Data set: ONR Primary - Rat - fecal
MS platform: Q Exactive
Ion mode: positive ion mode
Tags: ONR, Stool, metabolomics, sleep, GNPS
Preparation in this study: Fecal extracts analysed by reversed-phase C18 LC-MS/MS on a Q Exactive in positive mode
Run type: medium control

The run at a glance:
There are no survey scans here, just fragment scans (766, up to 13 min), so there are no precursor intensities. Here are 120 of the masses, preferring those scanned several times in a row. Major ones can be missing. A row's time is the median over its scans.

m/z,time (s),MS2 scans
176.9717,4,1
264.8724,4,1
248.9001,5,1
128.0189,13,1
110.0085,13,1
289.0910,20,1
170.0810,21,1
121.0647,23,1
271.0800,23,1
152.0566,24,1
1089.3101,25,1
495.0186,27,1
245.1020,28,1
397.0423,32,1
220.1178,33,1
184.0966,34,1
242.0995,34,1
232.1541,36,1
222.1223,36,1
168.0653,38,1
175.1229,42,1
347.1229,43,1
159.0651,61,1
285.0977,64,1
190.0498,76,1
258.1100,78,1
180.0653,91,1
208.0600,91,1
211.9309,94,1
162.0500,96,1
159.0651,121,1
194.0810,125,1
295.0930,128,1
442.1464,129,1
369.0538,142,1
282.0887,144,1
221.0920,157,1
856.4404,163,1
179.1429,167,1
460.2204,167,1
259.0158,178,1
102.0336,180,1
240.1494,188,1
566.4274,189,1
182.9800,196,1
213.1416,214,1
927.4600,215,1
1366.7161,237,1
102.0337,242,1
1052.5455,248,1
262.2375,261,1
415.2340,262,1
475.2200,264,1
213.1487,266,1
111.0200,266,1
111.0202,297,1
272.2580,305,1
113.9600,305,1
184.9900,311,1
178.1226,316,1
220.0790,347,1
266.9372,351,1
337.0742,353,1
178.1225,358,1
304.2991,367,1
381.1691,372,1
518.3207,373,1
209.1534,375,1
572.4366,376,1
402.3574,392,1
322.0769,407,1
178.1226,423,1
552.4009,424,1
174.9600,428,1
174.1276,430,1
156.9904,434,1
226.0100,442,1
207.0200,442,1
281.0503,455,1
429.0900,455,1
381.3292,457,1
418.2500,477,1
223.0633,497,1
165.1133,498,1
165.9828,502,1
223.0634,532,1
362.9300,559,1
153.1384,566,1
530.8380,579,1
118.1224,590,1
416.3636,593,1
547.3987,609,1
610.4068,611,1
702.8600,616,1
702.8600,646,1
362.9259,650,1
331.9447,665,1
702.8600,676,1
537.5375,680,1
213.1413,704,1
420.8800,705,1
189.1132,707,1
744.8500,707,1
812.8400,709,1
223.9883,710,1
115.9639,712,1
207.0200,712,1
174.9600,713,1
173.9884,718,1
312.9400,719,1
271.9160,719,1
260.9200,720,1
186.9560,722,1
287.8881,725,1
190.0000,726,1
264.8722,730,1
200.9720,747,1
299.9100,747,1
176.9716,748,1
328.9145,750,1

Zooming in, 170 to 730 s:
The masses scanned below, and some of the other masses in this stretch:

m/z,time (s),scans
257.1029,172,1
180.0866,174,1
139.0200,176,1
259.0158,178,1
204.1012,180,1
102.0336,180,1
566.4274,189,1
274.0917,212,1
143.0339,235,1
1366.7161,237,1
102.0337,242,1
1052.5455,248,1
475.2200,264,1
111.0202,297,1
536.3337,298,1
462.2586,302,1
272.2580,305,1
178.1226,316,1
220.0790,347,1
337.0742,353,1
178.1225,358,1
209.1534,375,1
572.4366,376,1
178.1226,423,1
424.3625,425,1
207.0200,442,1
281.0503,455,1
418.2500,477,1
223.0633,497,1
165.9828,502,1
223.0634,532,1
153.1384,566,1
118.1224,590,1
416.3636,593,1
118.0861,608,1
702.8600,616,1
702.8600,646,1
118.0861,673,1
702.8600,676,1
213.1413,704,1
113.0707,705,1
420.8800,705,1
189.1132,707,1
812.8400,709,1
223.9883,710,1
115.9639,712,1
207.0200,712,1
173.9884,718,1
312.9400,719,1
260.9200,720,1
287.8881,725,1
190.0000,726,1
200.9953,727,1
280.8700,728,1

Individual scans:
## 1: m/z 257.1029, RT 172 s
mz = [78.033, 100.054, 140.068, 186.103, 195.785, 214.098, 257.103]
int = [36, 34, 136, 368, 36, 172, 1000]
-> Likely Lumiflavin, Cc1cc2nc3c(O)nc(=O)nc-3n(C)c2cc1C (C13H12N4O2, [M+H]+). Likely class: Pteridines and derivatives.
Candidates for C13H12N4O2 [M+H]+, with the chance of each: Lumiflavin, Cc1cc2nc3c(O)nc(=O)nc-3n(C)c2cc1C: 0.81; none of these: 0.19
Fragment ions: 257.103 C13H13N4O2+ (precursor); 214.098 C12H12N3O+ loss of HNCO; 186.103 C11H12N3+ loss of C2HNO2; 140.068 C5H8N4O+•; 78.033 C5H4N+

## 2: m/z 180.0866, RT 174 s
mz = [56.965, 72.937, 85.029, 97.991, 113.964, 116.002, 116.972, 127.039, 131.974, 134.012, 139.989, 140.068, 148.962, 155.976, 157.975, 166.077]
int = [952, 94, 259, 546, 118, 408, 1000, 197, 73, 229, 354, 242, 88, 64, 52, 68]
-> Tentative composition C6H14NO5+. The call may need more than this one scan. Much of the strong signal is not assigned to this ion.

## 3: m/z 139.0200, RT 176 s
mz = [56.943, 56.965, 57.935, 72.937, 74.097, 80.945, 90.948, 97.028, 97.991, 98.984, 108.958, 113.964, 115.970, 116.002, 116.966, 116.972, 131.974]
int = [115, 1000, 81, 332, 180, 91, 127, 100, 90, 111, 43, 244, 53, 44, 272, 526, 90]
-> Reads as inorganic or metal-containing ion.

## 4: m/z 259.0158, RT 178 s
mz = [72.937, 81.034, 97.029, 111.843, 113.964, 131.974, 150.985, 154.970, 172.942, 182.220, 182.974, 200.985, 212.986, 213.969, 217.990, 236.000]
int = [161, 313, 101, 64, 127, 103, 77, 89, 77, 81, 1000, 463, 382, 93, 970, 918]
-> Reads as inorganic or metal-containing ion.

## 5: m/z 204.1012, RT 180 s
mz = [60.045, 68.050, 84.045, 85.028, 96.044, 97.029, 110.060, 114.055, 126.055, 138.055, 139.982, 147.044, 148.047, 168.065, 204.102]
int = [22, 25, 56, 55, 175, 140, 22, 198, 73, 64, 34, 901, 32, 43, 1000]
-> Tentative composition C12H14NO2+. The call may need more than this one scan.
Candidates, with the chance of each: N-cyclopropyl-3-(4-hydroxyphenyl)prop-2-enamide, O=C(C=Cc1ccc(O)cc1)NC1CC1 as [M+H]+: 0.28; 3-(4-hydroxyphenyl)-N-[(2R)-2-hydroxypropyl]prop-2-enamide, CC(O)CNC(=O)C=Cc1ccc(O)cc1 as [M+H-H2O]+: 0.04; none of these: 0.68
Fragment ions: 204.102 C12H14NO2+ (precursor); 147.044 C9H7O2+ loss of C3H7N; 138.055 C7H8NO2+ loss of C5H6; 126.055 C6H8NO2+ loss of C6H6; 114.055 C5H8NO2+ loss of C7H6; 97.029 C5H5O2+; 96.044 C5H6NO+; 85.028 C4H5O2+; 84.045 C4H6NO+

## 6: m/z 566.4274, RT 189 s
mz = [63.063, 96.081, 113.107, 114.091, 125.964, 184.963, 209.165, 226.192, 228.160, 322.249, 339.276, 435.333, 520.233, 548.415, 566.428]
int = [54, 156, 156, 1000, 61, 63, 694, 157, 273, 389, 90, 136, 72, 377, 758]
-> Tentatively O=C1CCCCCNC(=O)CCCCCNC(=O)CCCCCNC(=O)CCCCCNC(=O)CCCCCN1 (C30H55N5O5, [M+H]+).
Candidates for C30H55N5O5 [M+H]+, with the chance of each: O=C1CCCCCNC(=O)CCCCCNC(=O)CCCCCNC(=O)CCCCCNC(=O)CCCCCN1: 0.57; none of these: 0.43
Fragment ions: 566.428 C30H56N5O5+ (precursor); 435.333 C24H43N4O3+; 339.276 C18H35N4O2+; 322.249 C18H32N3O2+; 226.192 C12H24N3O+; 209.165 C12H21N2O+; 114.091 C6H12NO+; 113.107 C6H13N2+; 96.081 C6H10N+

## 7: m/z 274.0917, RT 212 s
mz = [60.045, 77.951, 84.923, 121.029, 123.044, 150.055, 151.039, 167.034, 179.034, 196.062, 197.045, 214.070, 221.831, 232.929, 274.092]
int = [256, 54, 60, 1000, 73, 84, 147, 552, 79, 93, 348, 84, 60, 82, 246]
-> Tentatively N-acetylneuraminate, CC(=O)NC1C(O)CC(O)(C(=O)O)OC1C(O)C(O)CO (C11H19NO9, [M+H-2H2O]+). Likely class: Organooxygen compounds.
Candidates, with the chance of each: N-acetylneuraminate, CC(=O)NC1C(O)CC(O)(C(=O)O)OC1C(O)C(O)CO as [M+H-2H2O]+: 0.61; 5-N-Acetyl-2-deoxy-2,3-didehydro-neuraminic acid, CC(=O)NC1C(O)C=C(C(=O)O)OC1C(O)C(O)CO as [M+H-H2O]+: 0.18; CC(=O)NC1C2CC(O)(OC1C(O)C(O)CO)C(=O)O2 as [M+H-H2O]+: 0.04; none of these: 0.17
Fragment ions: 274.092 C11H16NO7+ (precursor); 197.045 C9H9O5+ loss of C2H7NO2; 179.034 C9H7O4+; 167.034 C8H7O4+; 151.039 C8H7O3+; 150.055 C8H8NO2+; 123.044 C7H7O2+; 121.029 C7H5O2+; 60.045 C2H6NO+

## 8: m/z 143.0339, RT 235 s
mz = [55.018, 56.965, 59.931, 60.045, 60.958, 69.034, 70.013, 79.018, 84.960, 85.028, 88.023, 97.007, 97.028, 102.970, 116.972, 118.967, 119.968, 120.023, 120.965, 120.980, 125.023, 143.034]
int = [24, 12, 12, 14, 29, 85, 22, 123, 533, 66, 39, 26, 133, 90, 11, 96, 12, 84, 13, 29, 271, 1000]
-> The ion is C6H7O4+.

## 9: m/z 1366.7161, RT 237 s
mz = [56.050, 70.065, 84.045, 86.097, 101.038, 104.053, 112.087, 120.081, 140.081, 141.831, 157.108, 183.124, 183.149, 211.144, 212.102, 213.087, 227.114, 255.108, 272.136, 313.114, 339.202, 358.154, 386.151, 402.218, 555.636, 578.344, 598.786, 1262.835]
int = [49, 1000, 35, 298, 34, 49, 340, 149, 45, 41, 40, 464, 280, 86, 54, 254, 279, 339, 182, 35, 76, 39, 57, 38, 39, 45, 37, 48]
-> Low-mass fragments fit 120.081 C8H10N+, 112.087 C5H10N3+, 86.097 C5H12N+, 70.065 C4H8N+. Possible markers: 86.097 (leucine or isoleucine immonium), 70.065 (proline immonium). Formula: undetermined. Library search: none.

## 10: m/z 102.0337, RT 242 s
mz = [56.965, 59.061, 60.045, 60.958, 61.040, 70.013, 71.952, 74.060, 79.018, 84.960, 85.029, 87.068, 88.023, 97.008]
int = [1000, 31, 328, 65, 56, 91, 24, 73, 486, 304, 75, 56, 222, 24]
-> Formula: undetermined. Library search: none.

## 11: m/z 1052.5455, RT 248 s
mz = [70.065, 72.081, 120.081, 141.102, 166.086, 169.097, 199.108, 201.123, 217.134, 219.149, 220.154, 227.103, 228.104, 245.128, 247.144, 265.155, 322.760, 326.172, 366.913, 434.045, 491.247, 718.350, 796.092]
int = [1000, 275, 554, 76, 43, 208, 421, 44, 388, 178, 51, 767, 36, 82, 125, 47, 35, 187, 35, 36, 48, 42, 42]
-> [M+H]+ of C55H73N9O12; a weak lead is CC(NC(=O)C(NC(=O)C(N)Cc1ccccc1)C(C)C)C(=O)N1CCCC1C(=O)NC(Cc1ccccc1)C(=O)N1CCCC1C(=O)NC(CCC(=O)O)C(=O)NC(C(=O)NC(Cc1ccccc1)C(=O)O)C(C)C or something close to it. Likely class: Carboxylic acids and derivatives.
Fragment ions: 326.172 C16H20N7O+; 265.155 C14H21N2O3+; 247.144 C14H19N2O2+; 245.128 C14H17N2O2+; 219.149 C13H19N2O+; 217.134 C13H17N2O+; 201.123 C9H17N2O3+; 199.108 C9H15N2O3+; 169.097 C8H13N2O2+; 166.086 C9H12NO2+; 141.102 C7H13N2O+; 120.081 C8H10N+; 72.081 C4H10N+; 70.065 C4H8N+

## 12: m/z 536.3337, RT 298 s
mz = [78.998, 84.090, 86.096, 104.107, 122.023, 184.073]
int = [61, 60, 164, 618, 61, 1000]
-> Tentatively the lipid LPC 18:2;O (C26H50NO8P, [M+H]+).
Fragment ions: 184.073 C5H15NO4P+; 122.023 C6H4NO2+; 104.107 C5H14NO+; 86.096 C5H12N+

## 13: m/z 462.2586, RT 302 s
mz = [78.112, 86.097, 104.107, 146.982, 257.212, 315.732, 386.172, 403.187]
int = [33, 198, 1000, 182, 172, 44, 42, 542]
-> Probably LPC 12:0, C20H42NO7P, as [M+Na]+.
Fragment ions: 257.212 C15H29O3+; 146.982 C2H5NaO4P+; 104.107 C5H14NO+; 86.097 C5H12N+

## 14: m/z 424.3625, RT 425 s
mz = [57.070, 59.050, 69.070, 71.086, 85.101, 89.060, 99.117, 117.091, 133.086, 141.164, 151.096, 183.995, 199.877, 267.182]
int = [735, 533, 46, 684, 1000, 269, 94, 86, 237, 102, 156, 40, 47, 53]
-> Likely formula C22H46O6 ([M+NH4]+, ion C22H50NO6+). Likely class: Organooxygen compounds.
Fragment ions: 151.096 C6H15O4+; 141.164 C10H21+; 117.091 C6H13O2+; 99.117 C7H15+; 85.101 C6H13+; 71.086 C5H11+; 69.070 C5H9+; 59.050 C3H7O+; 57.070 C4H9+

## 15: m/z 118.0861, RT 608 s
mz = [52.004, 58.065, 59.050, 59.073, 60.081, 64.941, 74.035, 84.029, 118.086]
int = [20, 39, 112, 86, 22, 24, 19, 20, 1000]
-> The ion is C5H12NO2+.
Candidates for C5H12NO2 [M]+, with the chance of each: methoxycarbonyl(trimethyl)azanium, COC(=O)[N+](C)(C)C: 0.24; C[N+](C)(C)COC=O (in silico): 0.04; none of these: 0.72
Fragment ions: 118.086 C5H12NO2+ (precursor); 60.081 C3H10N+ loss of C2H2O2; 59.050 C3H7O+ loss of C2H5NO; 58.065 C3H8N+ loss of C2H4O2

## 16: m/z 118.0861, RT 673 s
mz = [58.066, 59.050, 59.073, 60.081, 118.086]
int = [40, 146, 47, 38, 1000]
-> The ion is C5H12NO2+.
Fragment ions: 118.086 C5H12NO2+ (precursor); 60.081 C3H10N+ loss of C2H2O2; 59.050 C3H7O+ loss of C2H5NO; 58.066 C3H8N+ loss of C2H4O2

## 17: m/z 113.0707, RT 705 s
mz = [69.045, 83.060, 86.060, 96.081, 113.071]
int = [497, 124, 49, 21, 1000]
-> The ion is C5H9N2O+. Likely class: Azoles.
Fragment ions: 113.071 C5H9N2O+ (precursor); 86.060 C4H8NO+ loss of HCN; 83.060 C4H7N2+ loss of CH2O; 69.045 C3H5N2+ loss of C2H4O

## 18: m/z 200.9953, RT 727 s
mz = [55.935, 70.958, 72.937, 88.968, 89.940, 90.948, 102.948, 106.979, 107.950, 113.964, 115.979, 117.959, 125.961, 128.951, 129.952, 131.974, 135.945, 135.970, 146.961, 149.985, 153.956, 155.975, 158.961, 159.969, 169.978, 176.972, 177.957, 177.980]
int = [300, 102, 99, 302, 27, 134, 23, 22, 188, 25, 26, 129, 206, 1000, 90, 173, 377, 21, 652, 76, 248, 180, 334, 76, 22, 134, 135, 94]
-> Reads as inorganic or metal-containing ion.

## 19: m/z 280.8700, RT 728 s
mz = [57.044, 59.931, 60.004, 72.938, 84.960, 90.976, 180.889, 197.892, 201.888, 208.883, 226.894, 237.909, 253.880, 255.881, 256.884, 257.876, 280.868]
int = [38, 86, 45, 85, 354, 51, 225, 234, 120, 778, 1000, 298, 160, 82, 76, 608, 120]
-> Reads as inorganic or metal-containing ion.

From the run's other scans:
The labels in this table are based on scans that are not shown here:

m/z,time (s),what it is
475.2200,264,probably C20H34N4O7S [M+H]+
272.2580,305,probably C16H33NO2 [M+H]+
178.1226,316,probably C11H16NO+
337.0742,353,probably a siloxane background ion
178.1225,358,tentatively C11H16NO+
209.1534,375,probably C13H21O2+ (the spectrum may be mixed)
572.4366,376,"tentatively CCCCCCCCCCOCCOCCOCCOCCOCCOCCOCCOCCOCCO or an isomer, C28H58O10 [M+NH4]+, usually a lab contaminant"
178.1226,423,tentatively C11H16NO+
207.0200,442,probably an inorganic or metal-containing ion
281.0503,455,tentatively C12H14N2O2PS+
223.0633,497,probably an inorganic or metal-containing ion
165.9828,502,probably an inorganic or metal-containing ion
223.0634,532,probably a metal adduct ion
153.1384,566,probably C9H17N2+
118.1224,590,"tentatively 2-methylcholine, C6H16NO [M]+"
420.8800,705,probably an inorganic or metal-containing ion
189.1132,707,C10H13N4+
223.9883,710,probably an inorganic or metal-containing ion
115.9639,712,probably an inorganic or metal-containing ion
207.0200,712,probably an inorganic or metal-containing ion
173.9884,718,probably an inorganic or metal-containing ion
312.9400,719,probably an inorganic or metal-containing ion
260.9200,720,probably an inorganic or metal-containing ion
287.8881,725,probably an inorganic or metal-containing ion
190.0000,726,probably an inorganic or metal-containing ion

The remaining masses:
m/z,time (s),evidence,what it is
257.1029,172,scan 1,"likely Lumiflavin, C13H12N4O2 [M+H]+"
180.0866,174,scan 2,tentatively C6H14NO5+ (the spectrum may be mixed)
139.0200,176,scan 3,probably an inorganic or metal-containing ion
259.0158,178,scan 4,probably an inorganic or metal-containing ion
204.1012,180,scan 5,tentatively C12H14NO2+
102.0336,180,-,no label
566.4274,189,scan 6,"tentatively O=C1CCCCCNC(=O)CCCCCNC(=O)CCCCCNC(=O)CCCCCNC(=O)CCCCCN1, C30H55N5O5 [M+H]+, usually a lab contaminant"
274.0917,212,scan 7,"tentatively N-acetylneuraminate, C11H19NO9 [M+H-2H2O]+"
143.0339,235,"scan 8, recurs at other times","probably C6H7O4+ (perhaps background, or a peak's tail)"
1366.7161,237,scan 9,no label
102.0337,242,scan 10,no label
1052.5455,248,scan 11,"tentatively CC(NC(=O)C(NC(=O)C(N)Cc1ccccc1)C(C)C)C(=O)N1CCCC1C(=O)NC(Cc1ccccc1)C(=O)N1CCCC1C(=O)NC(CCC(=O)O)C(=O)NC(C(=O)NC(Cc1ccccc1)C(=O)O)C(C)C or an isomer, C55H73N9O12 [M+H]+"
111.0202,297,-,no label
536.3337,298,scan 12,"tentatively LPC 18:2;O, C26H50NO8P [M+H]+"
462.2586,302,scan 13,"likely LPC 12:0, C20H42NO7P [M+Na]+, often an added standard"
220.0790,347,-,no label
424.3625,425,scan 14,probably C22H46O6 [M+NH4]+
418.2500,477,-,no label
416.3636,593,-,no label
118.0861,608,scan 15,C5H12NO2+
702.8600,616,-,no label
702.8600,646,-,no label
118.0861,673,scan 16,C5H12NO2+
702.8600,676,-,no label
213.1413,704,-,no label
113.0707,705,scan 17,C5H9N2O+
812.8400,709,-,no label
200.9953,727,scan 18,probably an inorganic or metal-containing ion
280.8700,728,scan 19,probably an inorganic or metal-containing ion